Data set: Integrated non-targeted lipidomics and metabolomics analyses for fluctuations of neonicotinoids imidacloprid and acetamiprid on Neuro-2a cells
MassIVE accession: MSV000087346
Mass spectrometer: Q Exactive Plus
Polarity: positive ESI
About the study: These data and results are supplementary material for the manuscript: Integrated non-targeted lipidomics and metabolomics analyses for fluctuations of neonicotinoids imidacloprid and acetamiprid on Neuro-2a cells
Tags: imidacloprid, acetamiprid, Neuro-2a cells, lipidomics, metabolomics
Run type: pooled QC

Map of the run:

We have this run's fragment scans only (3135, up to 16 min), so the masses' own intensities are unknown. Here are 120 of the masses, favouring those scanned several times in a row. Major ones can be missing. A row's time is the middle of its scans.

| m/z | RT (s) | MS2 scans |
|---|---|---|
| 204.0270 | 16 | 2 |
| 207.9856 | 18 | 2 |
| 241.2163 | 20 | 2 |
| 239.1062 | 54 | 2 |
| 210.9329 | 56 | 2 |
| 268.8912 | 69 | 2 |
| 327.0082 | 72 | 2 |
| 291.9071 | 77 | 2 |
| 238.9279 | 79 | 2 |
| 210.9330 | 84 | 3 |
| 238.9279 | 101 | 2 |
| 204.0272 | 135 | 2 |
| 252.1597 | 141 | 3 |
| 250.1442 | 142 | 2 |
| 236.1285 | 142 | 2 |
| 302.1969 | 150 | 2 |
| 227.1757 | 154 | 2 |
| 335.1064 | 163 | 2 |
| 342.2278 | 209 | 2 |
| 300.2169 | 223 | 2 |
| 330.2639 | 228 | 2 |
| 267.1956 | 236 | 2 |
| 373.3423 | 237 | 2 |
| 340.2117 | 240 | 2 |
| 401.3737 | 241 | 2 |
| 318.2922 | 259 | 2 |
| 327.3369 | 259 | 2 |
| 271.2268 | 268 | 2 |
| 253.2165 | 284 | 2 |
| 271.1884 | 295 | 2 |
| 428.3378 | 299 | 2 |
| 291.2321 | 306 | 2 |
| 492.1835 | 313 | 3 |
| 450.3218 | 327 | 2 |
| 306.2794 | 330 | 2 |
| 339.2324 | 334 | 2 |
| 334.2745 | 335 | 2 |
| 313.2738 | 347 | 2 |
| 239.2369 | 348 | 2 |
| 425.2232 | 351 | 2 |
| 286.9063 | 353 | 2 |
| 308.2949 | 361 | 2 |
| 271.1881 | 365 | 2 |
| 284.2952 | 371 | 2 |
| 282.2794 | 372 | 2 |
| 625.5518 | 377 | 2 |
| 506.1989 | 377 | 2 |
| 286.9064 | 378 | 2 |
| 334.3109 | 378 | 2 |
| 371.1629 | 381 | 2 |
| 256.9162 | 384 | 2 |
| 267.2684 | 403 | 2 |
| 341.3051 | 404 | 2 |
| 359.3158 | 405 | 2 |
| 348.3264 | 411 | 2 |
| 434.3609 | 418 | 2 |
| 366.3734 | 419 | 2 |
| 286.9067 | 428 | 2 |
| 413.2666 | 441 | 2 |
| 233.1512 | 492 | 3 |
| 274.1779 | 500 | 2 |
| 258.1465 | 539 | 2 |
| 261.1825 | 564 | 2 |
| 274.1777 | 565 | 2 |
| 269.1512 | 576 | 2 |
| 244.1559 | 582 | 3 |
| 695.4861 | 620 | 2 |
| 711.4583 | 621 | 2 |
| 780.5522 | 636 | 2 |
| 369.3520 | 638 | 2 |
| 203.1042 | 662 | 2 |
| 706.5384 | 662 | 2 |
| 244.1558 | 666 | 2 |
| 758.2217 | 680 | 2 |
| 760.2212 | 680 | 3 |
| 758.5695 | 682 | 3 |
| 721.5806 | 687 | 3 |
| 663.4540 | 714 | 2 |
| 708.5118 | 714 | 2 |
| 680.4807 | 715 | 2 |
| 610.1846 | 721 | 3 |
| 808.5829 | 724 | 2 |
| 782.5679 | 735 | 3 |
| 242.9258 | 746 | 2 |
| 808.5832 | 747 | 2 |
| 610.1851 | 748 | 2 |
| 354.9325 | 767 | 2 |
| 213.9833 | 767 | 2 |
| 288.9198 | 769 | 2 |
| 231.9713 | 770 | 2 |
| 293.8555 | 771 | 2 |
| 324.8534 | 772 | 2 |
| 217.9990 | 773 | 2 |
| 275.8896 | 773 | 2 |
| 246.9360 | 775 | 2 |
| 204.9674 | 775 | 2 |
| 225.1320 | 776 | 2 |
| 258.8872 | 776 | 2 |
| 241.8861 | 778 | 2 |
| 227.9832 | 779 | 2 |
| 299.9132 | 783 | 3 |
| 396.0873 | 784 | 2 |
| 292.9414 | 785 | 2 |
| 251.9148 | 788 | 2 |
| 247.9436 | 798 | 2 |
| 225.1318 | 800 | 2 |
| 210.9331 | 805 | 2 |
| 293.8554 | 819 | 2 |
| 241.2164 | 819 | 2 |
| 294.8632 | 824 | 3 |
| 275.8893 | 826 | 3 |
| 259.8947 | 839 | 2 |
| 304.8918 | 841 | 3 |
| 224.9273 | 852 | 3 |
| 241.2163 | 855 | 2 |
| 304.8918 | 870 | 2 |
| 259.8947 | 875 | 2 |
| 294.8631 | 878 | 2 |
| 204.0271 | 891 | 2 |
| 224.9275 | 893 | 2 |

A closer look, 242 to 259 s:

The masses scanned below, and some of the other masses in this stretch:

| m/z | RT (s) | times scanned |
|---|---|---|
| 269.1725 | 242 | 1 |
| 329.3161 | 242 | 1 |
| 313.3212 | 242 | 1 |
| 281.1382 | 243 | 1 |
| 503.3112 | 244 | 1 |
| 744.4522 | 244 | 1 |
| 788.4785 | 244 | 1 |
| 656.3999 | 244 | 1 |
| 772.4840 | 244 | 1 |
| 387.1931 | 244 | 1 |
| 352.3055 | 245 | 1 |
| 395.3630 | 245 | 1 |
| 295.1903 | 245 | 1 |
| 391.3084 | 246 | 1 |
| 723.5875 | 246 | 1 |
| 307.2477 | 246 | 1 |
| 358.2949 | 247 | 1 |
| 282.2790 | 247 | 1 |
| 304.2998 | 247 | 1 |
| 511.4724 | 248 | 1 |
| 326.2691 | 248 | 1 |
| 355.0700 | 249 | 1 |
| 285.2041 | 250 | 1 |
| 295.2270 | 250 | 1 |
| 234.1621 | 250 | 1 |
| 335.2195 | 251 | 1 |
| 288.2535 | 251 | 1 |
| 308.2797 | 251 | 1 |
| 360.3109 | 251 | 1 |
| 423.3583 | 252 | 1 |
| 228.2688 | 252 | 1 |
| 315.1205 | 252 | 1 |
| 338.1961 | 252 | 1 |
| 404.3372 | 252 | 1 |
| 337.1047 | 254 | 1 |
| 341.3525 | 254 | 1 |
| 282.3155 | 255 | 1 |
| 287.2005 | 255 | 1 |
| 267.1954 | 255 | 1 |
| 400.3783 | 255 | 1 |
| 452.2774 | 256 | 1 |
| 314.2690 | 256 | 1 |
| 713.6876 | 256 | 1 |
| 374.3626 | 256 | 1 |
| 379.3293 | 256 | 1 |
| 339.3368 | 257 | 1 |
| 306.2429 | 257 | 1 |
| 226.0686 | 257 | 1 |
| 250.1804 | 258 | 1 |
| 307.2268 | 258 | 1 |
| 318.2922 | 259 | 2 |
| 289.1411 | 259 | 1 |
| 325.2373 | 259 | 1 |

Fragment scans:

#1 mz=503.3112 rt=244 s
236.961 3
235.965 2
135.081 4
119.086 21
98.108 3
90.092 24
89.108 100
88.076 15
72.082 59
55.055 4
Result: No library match. Ranked ion formulas (unconfirmed): C28H43N2O6+, score 0.32. Fragments with one fitting formula: 119.086 C9H11+, 90.092 C4H12NO+, 89.108 C4H13N2+, 88.076 C4H10NO+, 72.082 C4H10N+.

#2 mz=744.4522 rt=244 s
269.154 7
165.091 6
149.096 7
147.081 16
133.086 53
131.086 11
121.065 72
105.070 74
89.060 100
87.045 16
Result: Ion C38H66NO13+, likely [M+NH4]+ of C38H62O13; structure open. Confidence 0.88.
Fragment ions: m/z 87.045 C4H7O2+; m/z 89.060 C4H9O2+; m/z 105.070 C8H9+; m/z 121.065 C8H9O+; m/z 131.086 C10H11+; m/z 133.086 C6H13O3+; m/z 147.081 C10H11O+; m/z 149.096 C10H13O+; m/z 165.091 C10H13O2+; m/z 269.154 C18H21O2+

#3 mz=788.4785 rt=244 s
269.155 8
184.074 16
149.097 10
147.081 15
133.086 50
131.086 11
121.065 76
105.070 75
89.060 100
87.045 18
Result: Ion C40H70NO14+, likely [M+NH4]+ of C40H66O14; structure open. Confidence 0.80.
Fragment ions: m/z 87.045 C4H7O2+; m/z 89.060 C4H9O2+; m/z 105.070 C8H9+; m/z 121.065 C8H9O+; m/z 131.086 C10H11+; m/z 133.086 C6H13O3+; m/z 147.081 C10H11O+; m/z 149.097 C10H13O+; m/z 269.155 C18H21O2+

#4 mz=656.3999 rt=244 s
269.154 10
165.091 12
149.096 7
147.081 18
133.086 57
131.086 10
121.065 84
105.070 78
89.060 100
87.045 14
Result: Ion C34H58NO11+, likely [M+NH4]+ of C34H54O11; structure open. Confidence 0.97.
Ranked candidates for C34H54O11 [M+NH4]+: CC(c1ccccc1)c1ccc(OCCOCCOCCOCCOCCOCCOCCOCCOCCOCCO)cc1 (in silico) (8%); CC(c1ccccc1)c1ccccc1OCCOCCOCCOCCOCCOCCOCCOCCOCCOCCO (in silico) (3%); none of these (89%)
Fragment ions: m/z 87.045 C4H7O2+; m/z 89.060 C4H9O2+; m/z 105.070 C8H9+; m/z 121.065 C8H9O+; m/z 131.086 C10H11+; m/z 133.086 C6H13O3+; m/z 147.081 C10H11O+; m/z 149.096 C10H13O+; m/z 165.091 C10H13O2+; m/z 269.154 C18H21O2+

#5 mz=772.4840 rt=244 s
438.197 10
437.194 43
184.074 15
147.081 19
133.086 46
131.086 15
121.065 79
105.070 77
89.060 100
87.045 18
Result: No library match. Formula: undetermined. Fragments with one fitting formula: 133.086 C6H13O3+, 131.086 C10H11+, 121.065 C8H9O+, 105.070 C8H9+, 89.060 C4H9O2+, 87.045 C4H7O2+.

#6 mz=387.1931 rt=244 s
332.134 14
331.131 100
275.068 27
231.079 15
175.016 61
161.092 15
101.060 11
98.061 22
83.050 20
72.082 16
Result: Tentative composition C21H27N2O5+. Confidence 0.75.
Fragment ions: m/z 72.082 C4H10N+; m/z 83.050 C5H7O+; m/z 98.061 C5H8NO+; m/z 101.060 C5H9O2+; m/z 161.092 C6H13N2O3+; m/z 275.068 C13H11N2O5+ loss of C8H16; m/z 331.131 C17H19N2O5+ loss of C4H8

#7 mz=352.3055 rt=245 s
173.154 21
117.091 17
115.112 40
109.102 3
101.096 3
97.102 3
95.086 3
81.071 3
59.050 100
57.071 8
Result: Ion C18H42NO5+, likely [M+NH4]+ of C18H38O5; structure open. Confidence 0.78.
Fragment ions: m/z 57.071 C4H9+; m/z 59.050 C3H7O+; m/z 115.112 C7H15O+; m/z 117.091 C6H13O2+; m/z 173.154 C10H21O2+

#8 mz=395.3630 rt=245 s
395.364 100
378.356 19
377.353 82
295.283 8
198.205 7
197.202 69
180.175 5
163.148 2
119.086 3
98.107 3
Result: Ion formula C24H47N2O2+; adduct and structure open. Confidence 0.99.
Fragment ions: m/z 180.175 C12H22N+; m/z 197.202 C12H25N2+ loss of C12H22O2; m/z 377.353 C24H45N2O+ loss of H2O; m/z 395.364 precursor

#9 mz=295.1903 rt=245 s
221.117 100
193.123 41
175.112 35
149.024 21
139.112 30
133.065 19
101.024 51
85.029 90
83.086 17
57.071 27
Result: Ion formula C17H27O4+; adduct and structure open. Confidence 0.99.
Fragment ions: m/z 57.071 C4H9+; m/z 83.086 C6H11+; m/z 85.029 C4H5O2+; m/z 101.024 C4H5O3+ loss of C13H22O; m/z 133.065 C9H9O+ loss of C8H18O3; m/z 139.112 C9H15O+ loss of C8H12O3; m/z 149.024 C8H5O3+; m/z 175.112 C12H15O+ loss of C5H12O3; m/z 193.123 C12H17O2+ loss of C5H10O2; m/z 221.117 C13H17O3+ loss of C4H10O

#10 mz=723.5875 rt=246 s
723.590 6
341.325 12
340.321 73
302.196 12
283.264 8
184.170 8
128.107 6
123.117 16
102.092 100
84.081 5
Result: Tentative composition C42H79N2O7+. Confidence 0.76.
Fragment ions: m/z 84.081 C5H10N+; m/z 102.092 C5H12NO+; m/z 123.117 C9H15+; m/z 128.107 C7H14NO+; m/z 184.170 C11H22NO+; m/z 283.264 C18H35O2+; m/z 302.196 C15H28NO5+; m/z 340.321 C21H42NO2+; m/z 723.590 precursor

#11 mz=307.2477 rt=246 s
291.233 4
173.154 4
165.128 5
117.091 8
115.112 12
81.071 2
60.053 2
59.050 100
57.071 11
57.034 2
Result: Ion C16H35O5+, likely [M+H]+ of C16H34O5; structure open. Confidence 0.98.
Fragment ions: m/z 57.071 C4H9+; m/z 59.050 C3H7O+; m/z 115.112 C7H15O+ loss of C9H20O4; m/z 117.091 C6H13O2+ loss of C10H22O3; m/z 165.128 C11H17O+

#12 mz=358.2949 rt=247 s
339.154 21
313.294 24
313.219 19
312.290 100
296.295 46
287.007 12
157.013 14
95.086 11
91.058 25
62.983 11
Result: Tentative composition C20H40NO4+. Confidence 0.70.
Fragment ions: m/z 95.086 C7H11+; m/z 296.295 C19H38NO+ loss of CH2O3; m/z 312.290 C19H38NO2+ loss of CH2O2

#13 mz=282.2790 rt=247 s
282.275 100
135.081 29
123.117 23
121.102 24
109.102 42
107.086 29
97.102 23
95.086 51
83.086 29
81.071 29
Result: Ion formula C18H36NO+; adduct and structure open. Confidence 0.96.
Fragment ions: m/z 81.071 C6H9+; m/z 83.086 C6H11+ loss of C12H25NO; m/z 95.086 C7H11+ loss of C11H25NO; m/z 97.102 C7H13+ loss of C11H23NO; m/z 107.086 C8H11+; m/z 109.102 C8H13+ loss of C10H23NO; m/z 121.102 C9H13+; m/z 123.117 C9H15+ loss of C9H21NO

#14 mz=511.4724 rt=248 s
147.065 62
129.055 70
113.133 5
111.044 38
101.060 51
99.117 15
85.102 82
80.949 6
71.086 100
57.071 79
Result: Ion formula C32H63O4+; adduct and structure open. Confidence 0.98.
Fragment ions: m/z 57.071 C4H9+; m/z 71.086 C5H11+; m/z 85.102 C6H13+; m/z 99.117 C7H15+; m/z 101.060 C5H9O2+; m/z 111.044 C6H7O2+; m/z 113.133 C8H17+; m/z 129.055 C6H9O3+; m/z 147.065 C6H11O4+

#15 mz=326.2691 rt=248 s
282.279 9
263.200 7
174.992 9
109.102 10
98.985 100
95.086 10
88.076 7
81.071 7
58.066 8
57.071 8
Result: Ion C19H36NO3+, likely [M+NH4]+ of C19H32O3; structure open.

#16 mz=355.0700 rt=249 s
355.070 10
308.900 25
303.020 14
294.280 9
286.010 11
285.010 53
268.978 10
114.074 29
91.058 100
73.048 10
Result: Likely siloxane background ion. This scan alone may not settle the call. Confidence 0.93.

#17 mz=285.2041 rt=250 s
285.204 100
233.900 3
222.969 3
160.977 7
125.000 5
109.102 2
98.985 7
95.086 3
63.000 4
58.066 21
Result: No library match. Formula: undetermined.

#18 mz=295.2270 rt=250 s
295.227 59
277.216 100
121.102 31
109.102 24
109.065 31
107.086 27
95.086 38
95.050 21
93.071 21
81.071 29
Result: Ion C18H31O3+, likely [M+H]+ of C18H30O3; structure open. Confidence 0.88.
Fragment ions: m/z 81.071 C6H9+; m/z 93.071 C7H9+; m/z 95.050 C6H7O+; m/z 95.086 C7H11+; m/z 107.086 C8H11+ loss of C10H20O3; m/z 109.065 C7H9O+ loss of C11H22O2; m/z 109.102 C8H13+ loss of C10H18O3; m/z 121.102 C9H13+ loss of C9H18O3; m/z 277.216 C18H29O2+ loss of H2O; m/z 295.227 precursor

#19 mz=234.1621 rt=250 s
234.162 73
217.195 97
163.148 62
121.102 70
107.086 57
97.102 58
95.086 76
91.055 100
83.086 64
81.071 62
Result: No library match. Formula: undetermined. Fragments with one fitting formula: 163.148 C12H19+, 121.102 C9H13+, 107.086 C8H11+, 97.102 C7H13+, 95.086 C7H11+, 91.055 C7H7+, 83.086 C6H11+, 81.071 C6H9+.

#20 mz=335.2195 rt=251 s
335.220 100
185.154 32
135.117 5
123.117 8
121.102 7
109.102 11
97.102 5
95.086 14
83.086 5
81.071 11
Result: Ion C18H32NaO4+, likely [M+Na]+ of C18H32O4; structure open. This scan alone may not settle the call. Confidence 0.78.
Fragment ions: m/z 81.071 C6H9+; m/z 83.086 C6H11+; m/z 95.086 C7H11+; m/z 97.102 C7H13+; m/z 109.102 C8H13+; m/z 121.102 C9H13+; m/z 123.117 C9H15+; m/z 135.117 C10H15+; m/z 185.154 C11H21O2+ loss of C7H11NaO2; m/z 335.220 precursor

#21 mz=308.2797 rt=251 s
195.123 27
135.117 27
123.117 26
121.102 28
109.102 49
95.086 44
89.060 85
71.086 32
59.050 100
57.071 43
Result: Tentative composition C16H38NO4+. The call may need more than this one scan. Confidence 0.65.
Ranked candidates for C16H34O4 [M+NH4]+: 2-[2-(2-decoxyethoxy)ethoxy]ethanol, CCCCCCCCCCOCCOCCOCCO (17%); none of these (83%)
Fragment ions: m/z 57.071 C4H9+; m/z 59.050 C3H7O+; m/z 71.086 C5H11+; m/z 95.086 C7H11+; m/z 109.102 C8H13+; m/z 121.102 C9H13+; m/z 123.117 C9H15+; m/z 135.117 C10H15+

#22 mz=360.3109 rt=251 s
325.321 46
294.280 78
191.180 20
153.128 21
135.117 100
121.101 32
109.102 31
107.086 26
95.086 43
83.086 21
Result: Tentative composition C20H42NO4+. Confidence 0.70.
Fragment ions: m/z 83.086 C6H11+; m/z 95.086 C7H11+; m/z 107.086 C8H11+; m/z 109.102 C8H13+; m/z 121.101 C9H13+; m/z 135.117 C10H15+; m/z 153.128 C10H17O+; m/z 191.180 C14H23+; m/z 294.280 C19H36NO+

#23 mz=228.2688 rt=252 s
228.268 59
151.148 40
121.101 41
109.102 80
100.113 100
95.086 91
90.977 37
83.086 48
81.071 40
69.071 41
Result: Ion formula C15H34N+; adduct and structure open.

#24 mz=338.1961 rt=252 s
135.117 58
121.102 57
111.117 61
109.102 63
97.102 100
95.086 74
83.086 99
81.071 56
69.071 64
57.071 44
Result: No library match. Ranked ion formulas (unconfirmed): C18H28NO5+, score 0.68. Under C18H28NO5+: fragment formulas: 135.117 C10H15+, 121.102 C9H13+, 111.117 C8H15+, 109.102 C8H13+, 97.102 C7H13+, 95.086 C7H11+, 83.086 C6H11+, 81.071 C6H9+, 69.071 C5H9+, 57.071 C4H9+. Neutral losses: C8H13NO5 to 135.117.

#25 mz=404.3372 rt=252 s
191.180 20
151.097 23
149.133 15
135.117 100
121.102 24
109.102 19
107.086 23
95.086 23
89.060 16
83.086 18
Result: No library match. Ranked ion formulas (unconfirmed): C22H46NO5+, score 0.82. Under C22H46NO5+: assigned ions: 191.180 C14H23+, 151.097 C6H15O4+, 149.133 C11H17+, 135.117 C10H15+, 121.102 C9H13+, 109.102 C8H13+, 107.086 C8H11+, 95.086 C7H11+, 83.086 C6H11+.

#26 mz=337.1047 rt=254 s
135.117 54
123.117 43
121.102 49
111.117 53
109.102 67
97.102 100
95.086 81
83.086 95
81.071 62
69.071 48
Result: [M+Na]+ of C18H18O5; best candidate, uncertain: Diethylene glycol dibenzoate, O=C(OCCOCCOC(=O)c1ccccc1)c1ccccc1. The call may need more than this one scan. Confidence 0.53.
Ranked candidates for C18H18O5 [M+Na]+: Diethylene glycol dibenzoate, O=C(OCCOCCOC(=O)c1ccccc1)c1ccccc1 (53%); none of these (47%)
Fragment ions: m/z 69.071 C5H9+; m/z 81.071 C6H9+; m/z 83.086 C6H11+; m/z 95.086 C7H11+; m/z 97.102 C7H13+; m/z 109.102 C8H13+; m/z 121.102 C9H13+; m/z 135.117 C10H15+

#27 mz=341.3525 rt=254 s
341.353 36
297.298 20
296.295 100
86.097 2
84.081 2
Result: Likely N-[3-(dimethylamino)propyl]hexadecanamide, CCCCCCCCCCCCCCCC(=O)NCCCN(C)C or a close isomer (C21H44N2O, [M+H]+). Confidence 0.71.
Fragment ions: m/z 296.295 C19H38NO+ loss of C2H7N; m/z 341.353 precursor

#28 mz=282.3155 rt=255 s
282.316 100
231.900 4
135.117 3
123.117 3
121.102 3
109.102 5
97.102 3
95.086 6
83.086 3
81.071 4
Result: Tentative composition C19H40N+.

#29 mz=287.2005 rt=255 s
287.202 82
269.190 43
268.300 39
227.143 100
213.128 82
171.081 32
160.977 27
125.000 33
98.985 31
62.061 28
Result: Ion formula C19H27O2+; adduct and structure open. Confidence 0.97.
Fragment ions: m/z 171.081 C12H11O+ loss of C7H16O; m/z 213.128 C15H17O+ loss of C4H10O; m/z 227.143 C16H19O+ loss of C3H8O; m/z 269.190 C19H25O+ loss of H2O; m/z 287.202 precursor

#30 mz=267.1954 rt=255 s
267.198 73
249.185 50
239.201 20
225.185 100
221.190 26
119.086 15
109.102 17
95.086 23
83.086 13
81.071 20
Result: Ion formula C16H27O3+; adduct and structure open. Confidence 0.99.
Fragment ions: m/z 81.071 C6H9+ loss of C10H18O3; m/z 83.086 C6H11+ loss of C10H16O3; m/z 95.086 C7H11+ loss of C9H16O3; m/z 109.102 C8H13+ loss of C8H14O3; m/z 119.086 C9H11+ loss of C7H16O3; m/z 221.190 C15H25O+ loss of CH2O2; m/z 225.185 C14H25O2+ loss of C2H2O; m/z 239.201 C15H27O2+ loss of CO; m/z 249.185 C16H25O2+ loss of H2O; m/z 267.198 precursor

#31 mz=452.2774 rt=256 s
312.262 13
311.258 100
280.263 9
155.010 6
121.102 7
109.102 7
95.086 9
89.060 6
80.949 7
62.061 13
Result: lysophosphatidylethanolamine; LPE 16:1; C21H42NO7P; [M+H]+.
Fragment ions: m/z 62.061 C2H8NO+; m/z 89.060 C4H9O2+; m/z 95.086 C7H11+; m/z 109.102 C8H13+; m/z 121.102 C9H13+; m/z 155.010 C3H8O5P+; m/z 280.263 C18H34NO+ loss of C3H9O6P; m/z 311.258 C19H35O3+ loss of C2H8NO4P

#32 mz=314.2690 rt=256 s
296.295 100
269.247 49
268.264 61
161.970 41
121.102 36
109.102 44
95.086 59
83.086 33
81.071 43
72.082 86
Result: Ion formula C18H36NO3+; adduct and structure open. Confidence 1.00.
Fragment ions: m/z 81.071 C6H9+; m/z 83.086 C6H11+; m/z 95.086 C7H11+; m/z 109.102 C8H13+; m/z 121.102 C9H13+; m/z 268.264 C17H34NO+ loss of CH2O2

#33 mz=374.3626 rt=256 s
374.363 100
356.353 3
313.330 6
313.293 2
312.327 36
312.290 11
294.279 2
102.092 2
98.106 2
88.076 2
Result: Tentative composition C22H48NO3+. Confidence 0.65.
Ranked candidates for C22H47NO3 [M+H]+: 2-[hexadecyl-[2-(2-hydroxyethoxy)ethyl]amino]ethanol, CCCCCCCCCCCCCCCCN(CCO)CCOCCO (49%); none of these (51%)
Fragment ions: m/z 88.076 C4H10NO+; m/z 102.092 C5H12NO+; m/z 294.279 C19H36NO+; m/z 312.290 C19H38NO2+; m/z 312.327 C20H42NO+ loss of C2H6O2; m/z 356.353 C22H46NO2+ loss of H2O; m/z 374.363 precursor

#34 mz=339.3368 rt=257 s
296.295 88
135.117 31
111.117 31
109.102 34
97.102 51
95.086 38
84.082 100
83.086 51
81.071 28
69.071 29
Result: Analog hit: FA 22:1 amide | [M+H]+ | delta +0.9952 | +N -CH. So [M+H]+ of C21H42N2O. The scaffold is a hypothesis.
Fragment ions: m/z 69.071 C5H9+; m/z 81.071 C6H9+; m/z 83.086 C6H11+; m/z 84.082 C5H10N+; m/z 95.086 C7H11+; m/z 97.102 C7H13+; m/z 109.102 C8H13+; m/z 111.117 C8H15+; m/z 135.117 C10H15+

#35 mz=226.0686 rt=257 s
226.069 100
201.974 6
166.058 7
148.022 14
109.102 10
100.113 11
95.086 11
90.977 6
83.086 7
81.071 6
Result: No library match. Formula: undetermined. Neutral losses: C6H6 to 148.022.

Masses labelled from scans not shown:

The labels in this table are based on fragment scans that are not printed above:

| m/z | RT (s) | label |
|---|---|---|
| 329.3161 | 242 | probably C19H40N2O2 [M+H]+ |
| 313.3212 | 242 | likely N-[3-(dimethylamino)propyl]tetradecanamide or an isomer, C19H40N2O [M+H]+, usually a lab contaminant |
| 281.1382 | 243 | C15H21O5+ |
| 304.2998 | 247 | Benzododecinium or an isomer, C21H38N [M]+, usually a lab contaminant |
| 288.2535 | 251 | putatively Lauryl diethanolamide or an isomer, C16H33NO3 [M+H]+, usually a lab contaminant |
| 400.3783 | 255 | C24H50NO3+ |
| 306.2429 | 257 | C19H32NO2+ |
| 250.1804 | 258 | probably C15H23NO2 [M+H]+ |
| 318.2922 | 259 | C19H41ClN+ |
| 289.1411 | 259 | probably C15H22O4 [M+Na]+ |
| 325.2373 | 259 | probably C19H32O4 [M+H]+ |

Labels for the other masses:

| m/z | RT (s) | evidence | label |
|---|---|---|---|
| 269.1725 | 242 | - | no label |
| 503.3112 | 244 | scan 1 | no label |
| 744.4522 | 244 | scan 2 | probably C38H62O13 [M+NH4]+ |
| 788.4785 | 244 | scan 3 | probably C40H66O14 [M+NH4]+ |
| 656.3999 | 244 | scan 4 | probably C34H54O11 [M+NH4]+ |
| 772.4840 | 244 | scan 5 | no label |
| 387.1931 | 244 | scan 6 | tentatively C21H27N2O5+ |
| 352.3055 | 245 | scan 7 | probably C18H38O5 [M+NH4]+ |
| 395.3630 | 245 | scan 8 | C24H47N2O2+ |
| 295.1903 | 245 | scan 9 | C17H27O4+ |
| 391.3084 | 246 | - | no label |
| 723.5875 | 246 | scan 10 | tentatively C42H79N2O7+ |
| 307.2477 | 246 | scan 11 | probably C16H34O5 [M+H]+ |
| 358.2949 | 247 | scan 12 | tentatively C20H40NO4+ |
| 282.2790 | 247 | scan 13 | C18H36NO+ |
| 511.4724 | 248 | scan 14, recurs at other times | C32H63O4+ (perhaps background, or a peak's tail) |
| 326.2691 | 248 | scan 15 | probably C19H32O3 [M+NH4]+ |
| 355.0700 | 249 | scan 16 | probably a siloxane background ion |
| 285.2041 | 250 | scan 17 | no label |
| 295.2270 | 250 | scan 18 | probably C18H30O3 [M+H]+ |
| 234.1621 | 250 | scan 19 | no label |
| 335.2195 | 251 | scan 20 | probably C18H32O4 [M+Na]+ |
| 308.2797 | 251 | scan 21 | tentatively C16H38NO4+ |
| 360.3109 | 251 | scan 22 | tentatively C20H42NO4+ |
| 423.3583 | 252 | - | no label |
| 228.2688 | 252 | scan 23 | probably C15H34N+ |
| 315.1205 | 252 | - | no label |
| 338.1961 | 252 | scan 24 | no label |
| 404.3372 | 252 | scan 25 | no label |
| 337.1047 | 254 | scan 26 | tentatively Diethylene glycol dibenzoate, C18H18O5 [M+Na]+, usually a lab contaminant |
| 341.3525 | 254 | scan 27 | likely N-[3-(dimethylamino)propyl]hexadecanamide or an isomer, C21H44N2O [M+H]+, usually a lab contaminant |
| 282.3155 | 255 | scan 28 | tentatively C19H40N+ |
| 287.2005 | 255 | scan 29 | C19H27O2+ |
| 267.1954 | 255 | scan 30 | C16H27O3+ |
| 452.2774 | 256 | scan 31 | LPE 16:1, C21H42NO7P [M+H]+ |
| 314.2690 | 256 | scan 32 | C18H36NO3+ |
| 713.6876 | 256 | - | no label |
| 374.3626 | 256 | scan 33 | tentatively C22H48NO3+ |
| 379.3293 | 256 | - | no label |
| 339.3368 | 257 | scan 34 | probably C21H42N2O [M+H]+ |
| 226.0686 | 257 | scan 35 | no label |
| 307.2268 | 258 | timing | probably [M+H-H2O]+ of the molecule that gives 325.2373 (C19H32O4) |

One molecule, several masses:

- At 259 s, 2 masses probably come from one molecule, C19H32O4: 325.2373 [M+H]+ and 307.2268 [M+H-H2O]+.